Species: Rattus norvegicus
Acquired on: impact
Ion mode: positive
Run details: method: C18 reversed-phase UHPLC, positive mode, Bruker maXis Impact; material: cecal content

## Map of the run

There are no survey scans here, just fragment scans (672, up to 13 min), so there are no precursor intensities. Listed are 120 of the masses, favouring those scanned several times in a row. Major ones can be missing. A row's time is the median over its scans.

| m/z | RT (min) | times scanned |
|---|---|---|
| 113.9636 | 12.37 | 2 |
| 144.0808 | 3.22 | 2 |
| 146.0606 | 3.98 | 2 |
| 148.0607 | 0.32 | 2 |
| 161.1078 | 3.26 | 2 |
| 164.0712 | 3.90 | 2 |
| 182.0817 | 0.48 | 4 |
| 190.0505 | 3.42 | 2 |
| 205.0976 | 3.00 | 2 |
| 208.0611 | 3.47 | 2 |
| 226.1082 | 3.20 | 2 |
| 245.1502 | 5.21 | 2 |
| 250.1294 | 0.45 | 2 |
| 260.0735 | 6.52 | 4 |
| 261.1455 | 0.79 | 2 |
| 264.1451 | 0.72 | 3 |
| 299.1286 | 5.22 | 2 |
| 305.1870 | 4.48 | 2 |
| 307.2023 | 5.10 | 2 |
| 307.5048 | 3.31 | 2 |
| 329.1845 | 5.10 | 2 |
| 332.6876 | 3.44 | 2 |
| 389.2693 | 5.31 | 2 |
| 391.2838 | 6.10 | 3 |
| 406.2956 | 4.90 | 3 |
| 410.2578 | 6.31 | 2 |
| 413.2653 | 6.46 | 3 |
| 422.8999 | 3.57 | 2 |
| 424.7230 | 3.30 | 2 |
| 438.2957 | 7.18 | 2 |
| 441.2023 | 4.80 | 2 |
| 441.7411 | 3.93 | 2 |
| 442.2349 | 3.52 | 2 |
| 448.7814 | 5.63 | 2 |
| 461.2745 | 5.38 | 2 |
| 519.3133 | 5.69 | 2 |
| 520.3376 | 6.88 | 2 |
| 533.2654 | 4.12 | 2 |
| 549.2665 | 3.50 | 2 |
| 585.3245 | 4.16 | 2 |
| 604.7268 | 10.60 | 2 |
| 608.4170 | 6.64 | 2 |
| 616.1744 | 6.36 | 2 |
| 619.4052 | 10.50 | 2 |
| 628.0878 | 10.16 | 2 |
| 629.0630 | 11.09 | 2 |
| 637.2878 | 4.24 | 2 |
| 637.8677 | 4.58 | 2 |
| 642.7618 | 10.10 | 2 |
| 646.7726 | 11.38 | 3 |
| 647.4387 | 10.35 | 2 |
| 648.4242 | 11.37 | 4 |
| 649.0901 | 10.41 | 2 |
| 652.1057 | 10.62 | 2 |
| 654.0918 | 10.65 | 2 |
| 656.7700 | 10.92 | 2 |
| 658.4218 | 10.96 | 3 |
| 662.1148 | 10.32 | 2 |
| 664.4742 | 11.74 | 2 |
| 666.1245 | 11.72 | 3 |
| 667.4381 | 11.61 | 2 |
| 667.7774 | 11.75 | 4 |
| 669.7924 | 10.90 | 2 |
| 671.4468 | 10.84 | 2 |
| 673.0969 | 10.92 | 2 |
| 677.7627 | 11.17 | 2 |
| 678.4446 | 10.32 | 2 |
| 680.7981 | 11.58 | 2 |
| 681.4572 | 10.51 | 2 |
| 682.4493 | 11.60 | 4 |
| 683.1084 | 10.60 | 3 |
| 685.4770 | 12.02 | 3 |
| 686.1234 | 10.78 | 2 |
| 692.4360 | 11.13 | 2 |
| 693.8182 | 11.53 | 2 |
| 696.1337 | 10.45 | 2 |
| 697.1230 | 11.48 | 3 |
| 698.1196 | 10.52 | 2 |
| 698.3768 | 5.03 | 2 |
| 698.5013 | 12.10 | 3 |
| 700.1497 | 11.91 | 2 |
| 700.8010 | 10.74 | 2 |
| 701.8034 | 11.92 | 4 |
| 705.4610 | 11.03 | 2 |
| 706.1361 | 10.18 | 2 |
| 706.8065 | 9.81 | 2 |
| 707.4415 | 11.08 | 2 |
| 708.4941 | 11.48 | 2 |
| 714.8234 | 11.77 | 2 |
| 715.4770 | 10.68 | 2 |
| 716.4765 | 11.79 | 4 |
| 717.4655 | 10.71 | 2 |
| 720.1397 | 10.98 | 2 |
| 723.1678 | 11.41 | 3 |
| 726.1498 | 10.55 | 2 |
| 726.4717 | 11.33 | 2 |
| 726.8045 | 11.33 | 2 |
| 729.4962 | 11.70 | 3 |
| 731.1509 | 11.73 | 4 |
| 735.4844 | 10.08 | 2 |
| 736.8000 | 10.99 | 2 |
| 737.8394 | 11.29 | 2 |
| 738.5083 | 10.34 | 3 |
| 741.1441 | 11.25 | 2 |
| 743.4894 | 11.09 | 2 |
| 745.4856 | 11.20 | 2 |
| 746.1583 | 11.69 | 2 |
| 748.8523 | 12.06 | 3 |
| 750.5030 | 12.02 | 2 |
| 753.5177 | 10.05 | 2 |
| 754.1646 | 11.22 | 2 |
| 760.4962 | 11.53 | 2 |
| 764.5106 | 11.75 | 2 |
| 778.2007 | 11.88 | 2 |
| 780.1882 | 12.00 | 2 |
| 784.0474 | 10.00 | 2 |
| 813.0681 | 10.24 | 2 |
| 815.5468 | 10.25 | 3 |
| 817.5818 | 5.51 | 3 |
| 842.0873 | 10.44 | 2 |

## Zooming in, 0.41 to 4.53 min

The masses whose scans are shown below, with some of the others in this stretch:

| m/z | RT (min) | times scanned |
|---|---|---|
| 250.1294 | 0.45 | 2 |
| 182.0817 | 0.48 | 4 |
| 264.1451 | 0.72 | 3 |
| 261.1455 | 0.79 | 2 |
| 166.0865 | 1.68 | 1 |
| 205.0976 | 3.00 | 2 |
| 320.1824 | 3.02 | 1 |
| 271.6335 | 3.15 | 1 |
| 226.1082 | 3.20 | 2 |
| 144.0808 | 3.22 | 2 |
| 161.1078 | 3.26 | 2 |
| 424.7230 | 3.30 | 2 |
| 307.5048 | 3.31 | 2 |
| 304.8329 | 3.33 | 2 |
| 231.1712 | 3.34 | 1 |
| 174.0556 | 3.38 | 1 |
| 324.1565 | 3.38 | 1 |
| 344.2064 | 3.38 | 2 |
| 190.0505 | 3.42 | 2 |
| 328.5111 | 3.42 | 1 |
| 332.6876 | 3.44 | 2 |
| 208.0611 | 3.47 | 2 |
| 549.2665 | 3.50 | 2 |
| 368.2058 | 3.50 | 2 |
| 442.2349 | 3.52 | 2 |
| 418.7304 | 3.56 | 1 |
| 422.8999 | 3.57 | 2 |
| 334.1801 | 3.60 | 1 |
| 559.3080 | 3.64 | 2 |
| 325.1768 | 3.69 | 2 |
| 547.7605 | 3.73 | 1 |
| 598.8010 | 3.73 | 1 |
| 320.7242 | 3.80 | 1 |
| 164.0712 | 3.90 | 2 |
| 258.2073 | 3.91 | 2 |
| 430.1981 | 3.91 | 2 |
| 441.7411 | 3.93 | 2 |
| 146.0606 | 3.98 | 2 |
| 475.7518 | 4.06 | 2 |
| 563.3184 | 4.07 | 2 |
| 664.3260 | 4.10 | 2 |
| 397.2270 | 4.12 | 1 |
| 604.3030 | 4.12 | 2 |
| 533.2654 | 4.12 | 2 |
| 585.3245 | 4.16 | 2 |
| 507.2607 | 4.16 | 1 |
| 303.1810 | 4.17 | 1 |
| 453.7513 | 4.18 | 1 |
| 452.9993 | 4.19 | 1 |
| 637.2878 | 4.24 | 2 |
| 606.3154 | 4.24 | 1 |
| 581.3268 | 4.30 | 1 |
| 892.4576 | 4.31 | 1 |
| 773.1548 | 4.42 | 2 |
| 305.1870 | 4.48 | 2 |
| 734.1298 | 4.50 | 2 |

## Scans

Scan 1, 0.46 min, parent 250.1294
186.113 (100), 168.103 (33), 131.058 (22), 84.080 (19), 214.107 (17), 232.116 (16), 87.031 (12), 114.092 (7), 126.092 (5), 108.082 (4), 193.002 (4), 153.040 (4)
C10H20NO6+; most likely C10H19NO6 as [M+H]+. No structure assigned. (p = 0.97). Likely class: Carboxylic acids and derivatives.
Peak assignments:
- 84.080 C5H10N+ (C5H10O6 lost)
- 108.082 C7H10N+
- 114.092 C6H12NO+ (C4H8O5 lost)
- 126.092 C7H12NO+ (C3H8O5 lost)
- 168.103 C9H14NO2+
- 186.113 C9H16NO3+ (CH2O2 + H2O lost)
- 214.107 C10H16NO4+ (2 H2O lost)
- 232.116 C10H18NO5+ (H2O lost)
Possible structures for C10H19NO6 [M+H]+ (probability):
- CC(C)C(NCC(=O)C(O)C(O)CO)C(=O)O (30%)
- O=C(O)CCCCNCC1(O)OCC(O)C1O (8%)
- not listed (62%)

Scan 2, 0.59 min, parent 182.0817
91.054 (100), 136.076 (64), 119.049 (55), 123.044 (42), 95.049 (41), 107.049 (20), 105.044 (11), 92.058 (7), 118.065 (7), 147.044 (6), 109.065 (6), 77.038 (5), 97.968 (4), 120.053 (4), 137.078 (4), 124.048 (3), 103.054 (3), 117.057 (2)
[M+H]+ of Tyrosine (C9H11NO3); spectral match. NC(Cc1ccc(O)cc1)C(=O)O. (Organic acids and derivatives > Carboxylic acids and derivatives).
Peak assignments:
- 77.038 C6H5+ phenyl
- 91.054 C7H7+ benzyl/tropylium
- 95.049 C6H7O+ from *c1ccc(O)cc1
- 103.054 C8H7+ (CH5NO3 lost)
- 107.049 C7H7O+ hydroxybenzyl
- 109.065 C7H9O+ from *Cc1ccc(O)cc1
- 118.065 C8H8N+ (CH2O2 + H2O lost)
- 119.049 C8H7O+ (CH5NO2 lost)
- 123.044 C7H7O2+ (C2H5NO lost)
- 136.076 C8H10NO+ tyrosine immonium
- 147.044 C9H7O2+ (H2O + NH3 lost)

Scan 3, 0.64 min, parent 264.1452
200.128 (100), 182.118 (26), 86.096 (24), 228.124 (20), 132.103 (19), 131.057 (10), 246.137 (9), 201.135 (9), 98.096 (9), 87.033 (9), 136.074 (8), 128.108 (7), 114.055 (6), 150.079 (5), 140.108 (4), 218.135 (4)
C11H22NO6+; most likely C11H21NO6 as [M+H]+. No structure assigned. (p = 0.97). Likely class: Carboxylic acids and derivatives.
Peak assignments:
- 86.096 C5H12N+ (C6H10O6 lost)
- 98.096 C6H12N+ (C5H10O6 lost)
- 114.055 C5H8NO2+ (C6H14O4 lost)
- 128.108 C7H14NO+ (C4H8O5 lost)
- 132.103 C6H14NO2+ (C5H8O4 lost)
- 136.074 C8H10NO+
- 140.108 C8H14NO+ (C3H8O5 lost)
- 182.118 C10H16NO2+
- 200.128 C10H18NO3+ (CH2O2 + H2O lost)
- 228.124 C11H18NO4+ (2 H2O lost)
Possible structures for C11H21NO6 [M+H]+ (probability):
- CC(C)CC(NCC(=O)C(O)C(O)CO)C(=O)O (19%)
- CC(C)CC(NCC1(O)OCC(O)C1O)C(=O)O (in silico) (16%)
- not listed (65%)

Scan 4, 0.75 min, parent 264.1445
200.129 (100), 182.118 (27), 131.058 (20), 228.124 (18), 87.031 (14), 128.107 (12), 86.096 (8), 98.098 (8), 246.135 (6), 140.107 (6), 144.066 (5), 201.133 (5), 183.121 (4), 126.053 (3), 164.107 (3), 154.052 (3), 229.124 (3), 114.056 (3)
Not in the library, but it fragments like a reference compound (CC(C)(C)C(N)C(=O)OCC(=O)C(O)C(O)C(O)CO) offset by -30.0106 = -CH2O. Formula C11H21NO6, [M+H]+. The scaffold is a hypothesis.
Peak assignments:
- 86.096 C5H12N+ (C6H10O6 lost)
- 98.098 C6H12N+ (C5H10O6 lost)
- 128.107 C7H14NO+ (C4H8O5 lost)
- 140.107 C8H14NO+ (C3H8O5 lost)
- 164.107 C10H14NO+
- 182.118 C10H16NO2+
- 200.129 C10H18NO3+ (CH2O2 + H2O lost)
- 228.124 C11H18NO4+ (2 H2O lost)
- 246.135 C11H20NO5+ (H2O lost)

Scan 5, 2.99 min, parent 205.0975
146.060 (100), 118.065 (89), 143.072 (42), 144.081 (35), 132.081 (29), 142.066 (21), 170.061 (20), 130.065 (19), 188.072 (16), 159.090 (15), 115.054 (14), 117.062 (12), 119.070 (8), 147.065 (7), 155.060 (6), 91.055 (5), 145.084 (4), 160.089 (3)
Putatively Tryptophan (C11H12N2O2, [M+H]+): NC(Cc1c[nH]c2ccccc12)C(=O)O. Class: Organoheterocyclic compounds / Indoles and derivatives.
Peak assignments:
- 91.055 C7H7+ (C4H6N2O2 lost)
- 115.054 C9H7+ (C2H6N2O2 lost)
- 118.065 C8H8N+ from *c1c[nH]c2ccccc12
- 130.065 C9H8N+ indolylmethyl (quinolinium)
- 132.081 C9H10N+ from *Cc1c[nH]c2ccccc12
- 142.066 C10H8N+ (CH5NO2 lost)
- 144.081 C10H10N+ (CH3NO2 lost)
- 146.060 C9H8NO+ (C2H5NO lost)
- 159.090 C10H11N2+ tryptophan immonium
- 170.061 C11H8NO+ (H2O + NH3 lost)
- 188.072 C11H10NO2+ (NH3 lost)

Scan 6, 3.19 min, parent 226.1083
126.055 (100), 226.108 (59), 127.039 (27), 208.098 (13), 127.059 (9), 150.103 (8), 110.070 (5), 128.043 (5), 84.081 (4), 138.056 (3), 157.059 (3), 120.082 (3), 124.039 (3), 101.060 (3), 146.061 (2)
C11H16NO4+; most likely C11H15NO4 as [M+H]+. No structure assigned. (p = 0.92).
Peak assignments:
- 126.055 C6H8NO2+ (C5H8O2 lost)
- 127.039 C6H7O3+ (C5H9NO lost)
- 208.098 C11H14NO3+ (H2O lost)
- 226.108 C11H16NO4+ precursor
Possible structures for C11H15NO4 [M+H]+ (probability):
- 5-(3-hydroxy-2-methyl-4-oxo-1-pyridinyl)pentanoic acid, Cc1c(O)c(=O)ccn1CCCCC(=O)O (22%)
- not listed (78%)

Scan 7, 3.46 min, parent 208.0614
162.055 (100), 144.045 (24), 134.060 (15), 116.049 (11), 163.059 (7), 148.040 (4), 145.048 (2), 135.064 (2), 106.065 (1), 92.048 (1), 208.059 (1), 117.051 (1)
C10H10NO4+; most likely C10H9NO4 as [M+H]+. No structure assigned. (p = 1.00). Likely class: Indoles and derivatives.
Peak assignments:
- 116.049 C8H6N+ (C2H4O4 lost)
- 134.060 C8H8NO+ (C2H2O3 lost)
- 144.045 C9H6NO+ (CH2O2 + H2O lost)
- 148.040 C8H6NO2+ (C2H4O2 lost)
- 162.055 C9H8NO2+ (CH2O2 lost)
- 208.059 C10H10NO4+ precursor
Possible structures for C10H9NO4 [M+H]+ (probability):
- 2-(7-hydroxy-2-oxo-1,3-dihydroindol-3-yl)acetic acid, O=C(O)CC1C(=O)Nc2c(O)cccc21 (14%)
- 2-(6-hydroxy-2-oxo-1,3-dihydroindol-3-yl)acetic acid, O=C(O)CC1C(=O)Nc2cc(O)ccc21 (5%)
- 2-(5-hydroxy-2-oxo-1,3-dihydroindol-3-yl)acetic acid, O=C(O)CC1C(=O)Nc2ccc(O)cc21 (in silico) (3%)
- not listed (78%)

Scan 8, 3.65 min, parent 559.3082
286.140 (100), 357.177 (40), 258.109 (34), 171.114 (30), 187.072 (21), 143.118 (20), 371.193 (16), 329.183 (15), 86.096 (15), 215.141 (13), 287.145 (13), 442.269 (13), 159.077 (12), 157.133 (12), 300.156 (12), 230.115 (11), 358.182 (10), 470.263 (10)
C24H43N6O9+; most likely C24H42N6O9 as [M+H]+. No structure assigned. (p = 0.95). Likely class: Carboxylic acids and derivatives.
Peak assignments:
- 86.096 C5H12N+
- 143.118 C7H15N2O+
- 157.133 C8H17N2O+
- 159.077 C6H11N2O3+
- 171.114 C8H15N2O2+
- 258.109 C10H16N3O5+
- 357.177 C15H25N4O6+
- 470.263 C21H36N5O7+ (C3H7NO2 lost)

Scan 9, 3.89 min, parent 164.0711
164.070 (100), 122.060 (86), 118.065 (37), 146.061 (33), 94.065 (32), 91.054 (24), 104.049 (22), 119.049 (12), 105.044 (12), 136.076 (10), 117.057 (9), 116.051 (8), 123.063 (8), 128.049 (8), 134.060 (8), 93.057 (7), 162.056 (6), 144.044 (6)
C9H10NO2+; most likely C9H9NO2 as [M+H]+. No structure assigned. (p = 0.97).
Peak assignments:
- 91.054 C7H7+ (C2H3NO2 lost)
- 94.065 C6H8N+ (C3H2O2 lost)
- 104.049 C7H6N+ (C2H4O2 lost)
- 116.051 C8H6N+ (CH4O2 lost)
- 118.065 C8H8N+ (CH2O2 lost)
- 119.049 C8H7O+ (CH3NO lost)
- 122.060 C7H8NO+ (C2H2O lost)
- 128.049 C9H6N+ (2 H2O lost)
- 134.060 C8H8NO+ (CH2O lost)
- 136.076 C8H10NO+ (CO lost)
- 146.061 C9H8NO+ (H2O lost)
- 164.070 C9H10NO2+ precursor
Possible structures for C9H9NO2 [M+H]+ (probability):
- O=C1CCc2cccc(O)c2N1 (25%)
- 5-hydroxy-3,4-dihydro-2(1h)-quinolinone, O=C1CCc2c(O)cccc2N1 (11%)
- O=C1CCc2cc(O)ccc2N1 (6%)
- not listed (58%)

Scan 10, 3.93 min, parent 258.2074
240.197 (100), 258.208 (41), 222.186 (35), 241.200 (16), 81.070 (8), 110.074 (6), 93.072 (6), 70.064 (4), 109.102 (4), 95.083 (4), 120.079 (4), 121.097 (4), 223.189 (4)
C14H28NO3+; most likely C14H27NO3 as [M+H]+. No structure assigned. (p = 0.94).
Peak assignments:
- 70.064 C4H8N+ (C10H20O3 lost)
- 81.070 C6H9+ (C8H19NO3 lost)
- 109.102 C8H13+ (C6H15NO3 lost)
- 222.186 C14H24NO+ (2 H2O lost)
- 240.197 C14H26NO2+ (H2O lost)
- 258.208 C14H28NO3+ precursor
Possible structures for C14H27NO3 [M+H]+ (probability):
- CC1NC(CCCCCCCC(=O)O)CCC1O (21%)
- not listed (79%)

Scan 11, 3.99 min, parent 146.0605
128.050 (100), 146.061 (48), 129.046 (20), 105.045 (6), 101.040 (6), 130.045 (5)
Elutes with scan 9, and the two masses fit one molecule, C9H9NO2, as [M+H]+ there and [M+H-H2O]+ here. So this ion is probably C9H8NO+.
Peak assignments:
- 101.040 C8H5+ (CH3NO lost)
- 128.050 C9H6N+ (H2O lost)
- 146.061 C9H8NO+ precursor

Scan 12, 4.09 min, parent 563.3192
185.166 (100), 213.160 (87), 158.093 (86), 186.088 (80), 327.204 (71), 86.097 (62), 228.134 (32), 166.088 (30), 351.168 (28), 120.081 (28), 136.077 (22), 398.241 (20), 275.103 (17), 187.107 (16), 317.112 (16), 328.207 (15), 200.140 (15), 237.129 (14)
C27H43N6O7+; most likely C27H42N6O7 as [M+H]+. No structure assigned. (p = 0.98). Likely class: Carboxylic acids and derivatives.
Peak assignments:
- 86.097 C5H12N+
- 120.081 C8H10N+
- 136.077 C8H10NO+
- 158.093 C6H12N3O2+
- 185.166 C10H21N2O+
- 186.088 C7H12N3O3+
- 187.107 C8H15N2O3+
- 200.140 C9H18N3O2+
- 213.160 C11H21N2O2+
- 228.134 C10H18N3O3+
- 351.168 C16H23N4O5+

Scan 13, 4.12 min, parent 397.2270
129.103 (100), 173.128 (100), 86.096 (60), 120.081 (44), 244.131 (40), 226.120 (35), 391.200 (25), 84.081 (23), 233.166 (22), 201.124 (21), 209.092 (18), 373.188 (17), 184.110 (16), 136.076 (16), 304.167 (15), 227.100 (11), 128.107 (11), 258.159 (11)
Fragments with one fitting formula: 86.096 C5H12N+, 84.081 C5H10N+.

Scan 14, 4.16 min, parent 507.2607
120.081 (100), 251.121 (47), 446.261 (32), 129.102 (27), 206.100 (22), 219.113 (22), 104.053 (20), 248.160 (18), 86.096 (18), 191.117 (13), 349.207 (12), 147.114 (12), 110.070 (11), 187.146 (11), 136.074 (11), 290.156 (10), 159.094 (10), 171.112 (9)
Fragments with one fitting formula: 86.096 C5H12N+.

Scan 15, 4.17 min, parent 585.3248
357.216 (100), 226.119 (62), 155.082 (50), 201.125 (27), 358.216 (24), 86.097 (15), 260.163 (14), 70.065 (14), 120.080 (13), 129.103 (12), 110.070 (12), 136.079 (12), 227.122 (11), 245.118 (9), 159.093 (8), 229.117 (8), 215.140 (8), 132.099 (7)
C26H45N6O9+; most likely C26H44N6O9 as [M+H]+. No structure assigned. (p = 0.95). Likely class: Polypeptides.
Peak assignments:
- 70.065 C4H8N+
- 86.097 C5H12N+
- 110.070 C5H8N3+
- 120.080 C8H10N+
- 129.103 C6H13N2O+
- 155.082 C7H11N2O2+
- 159.093 C10H11N2+
- 215.140 C10H19N2O3+
- 226.119 C10H16N3O3+

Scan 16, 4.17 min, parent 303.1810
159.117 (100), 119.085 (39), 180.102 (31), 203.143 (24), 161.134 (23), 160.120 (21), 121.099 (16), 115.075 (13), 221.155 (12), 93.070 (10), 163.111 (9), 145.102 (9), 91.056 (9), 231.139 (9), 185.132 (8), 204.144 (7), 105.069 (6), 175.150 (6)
Ion formula probably C15H27O6+. (p = 0.75).
Peak assignments:
- 91.056 C7H7+
- 93.070 C7H9+
- 105.069 C8H9+
- 115.075 C6H11O2+ (C9H16O4 lost)
- 119.085 C9H11+
- 121.099 C9H13+ (C6H14O6 lost)
- 145.102 C11H13+
- 159.117 C12H15+
- 161.134 C12H17+
- 163.111 C11H15O+
- 175.150 C13H19+
- 185.132 C14H17+
- 203.143 C14H19O+
- 221.155 C14H21O2+
- 231.139 C15H19O2+

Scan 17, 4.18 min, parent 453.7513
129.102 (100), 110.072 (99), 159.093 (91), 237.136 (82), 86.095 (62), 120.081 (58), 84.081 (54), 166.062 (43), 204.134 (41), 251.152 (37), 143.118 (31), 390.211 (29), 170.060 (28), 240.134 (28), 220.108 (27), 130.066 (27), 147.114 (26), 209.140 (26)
Fragments with one fitting formula: 86.095 C5H12N+, 84.081 C5H10N+.

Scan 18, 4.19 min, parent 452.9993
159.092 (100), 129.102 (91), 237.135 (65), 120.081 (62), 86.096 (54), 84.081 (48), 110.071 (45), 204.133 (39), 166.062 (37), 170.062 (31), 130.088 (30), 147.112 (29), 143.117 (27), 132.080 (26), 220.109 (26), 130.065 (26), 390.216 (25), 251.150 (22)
Fragments with one fitting formula: 130.088 C6H12NO2+, 86.096 C5H12N+, 84.081 C5H10N+.

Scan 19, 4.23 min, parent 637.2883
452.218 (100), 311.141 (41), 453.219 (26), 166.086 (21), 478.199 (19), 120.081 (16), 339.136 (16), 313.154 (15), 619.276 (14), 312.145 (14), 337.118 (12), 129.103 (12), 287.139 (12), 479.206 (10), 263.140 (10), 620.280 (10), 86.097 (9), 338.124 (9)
C33H41N4O9+; most likely C33H40N4O9 as [M+H]+. No structure assigned. (p = 0.91).
Peak assignments:
- 86.097 C5H12N+
- 120.081 C8H10N+
- 129.103 C6H13N2O+
- 166.086 C9H12NO2+
- 263.140 C14H19N2O3+
- 338.124 C16H20NO7+
- 619.276 C33H39N4O8+ (H2O lost)
Possible structures for C33H40N4O9 [M+H]+ (probability):
- CC1=C(CCC(=O)O)C(=Cc2[nH]c(CC3NC(=O)C(C(O)CO)=C3C)c(C)c2CCC(=O)O)N=C1C=C1NC(=O)C(C)=C1CCO (in silico) (6%)
- Cc1c(C=O)[nH]c(Cc2[nH]c3c(c2C)C(=O)C(C(=O)O)C3c2[nH]c(CC3NC(=O)C(CO)C3C)c(C)c2CCC(=O)O)c1CCO (in silico) (4%)
- not listed (90%)

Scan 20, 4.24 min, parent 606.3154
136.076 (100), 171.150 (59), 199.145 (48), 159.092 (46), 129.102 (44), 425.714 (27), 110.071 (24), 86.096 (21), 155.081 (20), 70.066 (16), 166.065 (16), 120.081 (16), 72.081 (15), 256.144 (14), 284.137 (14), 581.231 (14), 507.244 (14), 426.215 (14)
Fragments with one fitting formula: 86.096 C5H12N+, 72.081 C4H10N+, 70.066 C4H8N+.

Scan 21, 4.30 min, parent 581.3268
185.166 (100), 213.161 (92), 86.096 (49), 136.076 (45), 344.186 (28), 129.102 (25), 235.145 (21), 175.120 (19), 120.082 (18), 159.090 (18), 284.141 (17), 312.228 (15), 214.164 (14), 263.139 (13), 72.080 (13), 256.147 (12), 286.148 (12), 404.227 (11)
Ion formula probably C27H45N6O8+. Another ion of the same compound would help confirm this. (p = 0.60).
Peak assignments:
- 72.080 C4H10N+
- 86.096 C5H12N+
- 120.082 C8H10N+
- 129.102 C6H13N2O+
- 136.076 C8H10NO+
- 159.090 C10H11N2+
- 185.166 C10H21N2O+
- 213.161 C11H21N2O2+
- 235.145 C13H19N2O2+
- 256.147 C15H18N3O+
- 263.139 C14H19N2O3+
- 344.186 C20H26NO4+

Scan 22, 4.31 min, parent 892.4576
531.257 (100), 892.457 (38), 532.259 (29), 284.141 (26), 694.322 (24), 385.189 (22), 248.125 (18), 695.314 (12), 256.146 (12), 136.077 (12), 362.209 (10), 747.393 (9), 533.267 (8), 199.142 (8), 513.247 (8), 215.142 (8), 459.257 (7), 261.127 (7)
Likely CC(C)C(N)C(=O)NC(C(=O)NC(Cc1ccc(O)cc1)C(=O)N1CCCC1C(=O)NC(Cc1c[nH]c2ccccc12)C(=O)NC(C(=O)NC(CCC(N)=O)C(=O)O)C(C)O)C(C)C or a close isomer (C44H61N9O11, [M+H]+). (p = 0.75). Likely class: Polypeptides.
Peak assignments:
- 136.077 C8H10NO+
- 215.142 C15H19O+
- 892.457 C44H62N9O11+ precursor

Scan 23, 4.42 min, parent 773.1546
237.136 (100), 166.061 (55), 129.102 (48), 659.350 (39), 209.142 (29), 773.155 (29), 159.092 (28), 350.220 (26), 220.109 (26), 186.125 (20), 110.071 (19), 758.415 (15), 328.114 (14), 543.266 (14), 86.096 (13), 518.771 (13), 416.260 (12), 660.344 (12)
Fragments with one fitting formula: 86.096 C5H12N+.

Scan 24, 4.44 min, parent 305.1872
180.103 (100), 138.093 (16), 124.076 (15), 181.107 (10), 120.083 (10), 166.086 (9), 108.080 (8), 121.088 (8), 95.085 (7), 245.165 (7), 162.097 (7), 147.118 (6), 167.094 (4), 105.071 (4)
Composition C17H25N2O3+; not identified further. (p = 0.98).
Peak assignments:
- 95.085 C7H11+
- 108.080 C7H10N+ (C10H15NO3 lost)
- 124.076 C7H10NO+ (C10H15NO2 lost)
- 138.093 C8H12NO+ (C9H13NO2 lost)
- 147.118 C11H15+ (C6H10N2O3 lost)
- 166.086 C9H12NO2+ (C8H13NO lost)
- 180.103 C10H14NO2+ (C7H11NO lost)
- 245.165 C15H21N2O+ (C2H4O2 lost)

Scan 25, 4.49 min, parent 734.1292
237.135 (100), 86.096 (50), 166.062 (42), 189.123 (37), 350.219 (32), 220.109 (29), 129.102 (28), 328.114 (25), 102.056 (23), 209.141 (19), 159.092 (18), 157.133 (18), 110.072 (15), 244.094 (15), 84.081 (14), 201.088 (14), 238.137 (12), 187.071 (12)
Fragments with one fitting formula: 102.056 C4H8NO2+, 86.096 C5H12N+, 84.081 C5H10N+.

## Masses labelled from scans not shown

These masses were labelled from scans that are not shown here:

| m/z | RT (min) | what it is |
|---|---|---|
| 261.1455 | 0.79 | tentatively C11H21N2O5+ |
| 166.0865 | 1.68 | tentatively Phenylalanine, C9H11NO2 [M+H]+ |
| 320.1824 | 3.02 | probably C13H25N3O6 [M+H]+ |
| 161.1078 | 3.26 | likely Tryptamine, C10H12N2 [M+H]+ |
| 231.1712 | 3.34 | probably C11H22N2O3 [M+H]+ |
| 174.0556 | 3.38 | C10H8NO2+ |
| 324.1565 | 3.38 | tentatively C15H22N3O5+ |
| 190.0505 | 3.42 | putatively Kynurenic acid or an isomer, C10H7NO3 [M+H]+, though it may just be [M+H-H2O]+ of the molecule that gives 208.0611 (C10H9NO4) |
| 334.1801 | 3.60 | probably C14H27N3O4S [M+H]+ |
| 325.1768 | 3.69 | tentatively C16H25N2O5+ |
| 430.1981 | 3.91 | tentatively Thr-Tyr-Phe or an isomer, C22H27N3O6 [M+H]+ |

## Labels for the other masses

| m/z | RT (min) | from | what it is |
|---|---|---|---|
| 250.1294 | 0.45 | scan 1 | probably C10H19NO6 [M+H]+ |
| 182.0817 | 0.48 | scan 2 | putatively Tyrosine, C9H11NO3 [M+H]+ |
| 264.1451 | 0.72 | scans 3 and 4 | probably C11H21NO6 [M+H]+ |
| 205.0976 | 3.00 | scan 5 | putatively Tryptophan, C11H12N2O2 [M+H]+ |
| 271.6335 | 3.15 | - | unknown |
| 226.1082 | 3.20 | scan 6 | probably C11H15NO4 [M+H]+ |
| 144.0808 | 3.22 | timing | probably [M+H-NH3]+ of the molecule that gives 161.1078 (likely Tryptamine) |
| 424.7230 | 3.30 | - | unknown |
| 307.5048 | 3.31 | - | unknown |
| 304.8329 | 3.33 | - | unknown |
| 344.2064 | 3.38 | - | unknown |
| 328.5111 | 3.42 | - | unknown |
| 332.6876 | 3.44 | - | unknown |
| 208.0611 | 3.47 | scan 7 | probably C10H9NO4 [M+H]+ |
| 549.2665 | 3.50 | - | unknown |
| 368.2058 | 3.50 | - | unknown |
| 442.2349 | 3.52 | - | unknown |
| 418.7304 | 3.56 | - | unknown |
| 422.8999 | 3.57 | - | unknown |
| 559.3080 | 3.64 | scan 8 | probably C24H42N6O9 [M+H]+ |
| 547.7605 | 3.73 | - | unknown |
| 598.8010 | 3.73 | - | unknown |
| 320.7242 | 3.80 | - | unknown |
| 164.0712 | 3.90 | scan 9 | probably C9H9NO2 [M+H]+ |
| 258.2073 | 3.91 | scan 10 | probably C14H27NO3 [M+H]+ |
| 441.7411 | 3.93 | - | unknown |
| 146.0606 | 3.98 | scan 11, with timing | probably [M+H-H2O]+ of the molecule that gives 164.0712 (C9H9NO2) |
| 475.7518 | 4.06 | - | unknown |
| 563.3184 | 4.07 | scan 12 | probably C27H42N6O7 [M+H]+ |
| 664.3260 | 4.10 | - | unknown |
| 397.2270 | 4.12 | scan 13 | unknown |
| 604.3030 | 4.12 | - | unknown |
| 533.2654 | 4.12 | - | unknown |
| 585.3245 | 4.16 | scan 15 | probably C26H44N6O9 [M+H]+ |
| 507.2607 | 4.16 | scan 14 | unknown |
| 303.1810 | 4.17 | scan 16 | tentatively C15H27O6+ |
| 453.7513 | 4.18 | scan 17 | unknown |
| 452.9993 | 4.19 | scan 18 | unknown |
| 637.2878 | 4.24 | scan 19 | probably C33H40N4O9 [M+H]+ |
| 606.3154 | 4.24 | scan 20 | unknown |
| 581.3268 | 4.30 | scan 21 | tentatively C27H45N6O8+ |
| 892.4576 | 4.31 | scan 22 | likely CC(C)C(N)C(=O)NC(C(=O)NC(Cc1ccc(O)cc1)C(=O)N1CCCC1C(=O)NC(Cc1c[nH]c2ccccc12)C(=O)NC(C(=O)NC(CCC(N)=O)C(=O)O)C(C)O)C(C)C or an isomer, C44H61N9O11 [M+H]+ |
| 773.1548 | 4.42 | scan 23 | unknown |
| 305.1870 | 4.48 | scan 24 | C17H25N2O3+ |
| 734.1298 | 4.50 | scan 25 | unknown |

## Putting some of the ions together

- At 3.26 min, 2 masses probably come from one molecule, likely Tryptamine (C10H12N2): 161.1078 [M+H]+ and 144.0808 [M+H-NH3]+.
- At 3.90 min, 2 masses probably come from one molecule, C9H9NO2: 164.0712 [M+H]+ and 146.0606 [M+H-H2O]+.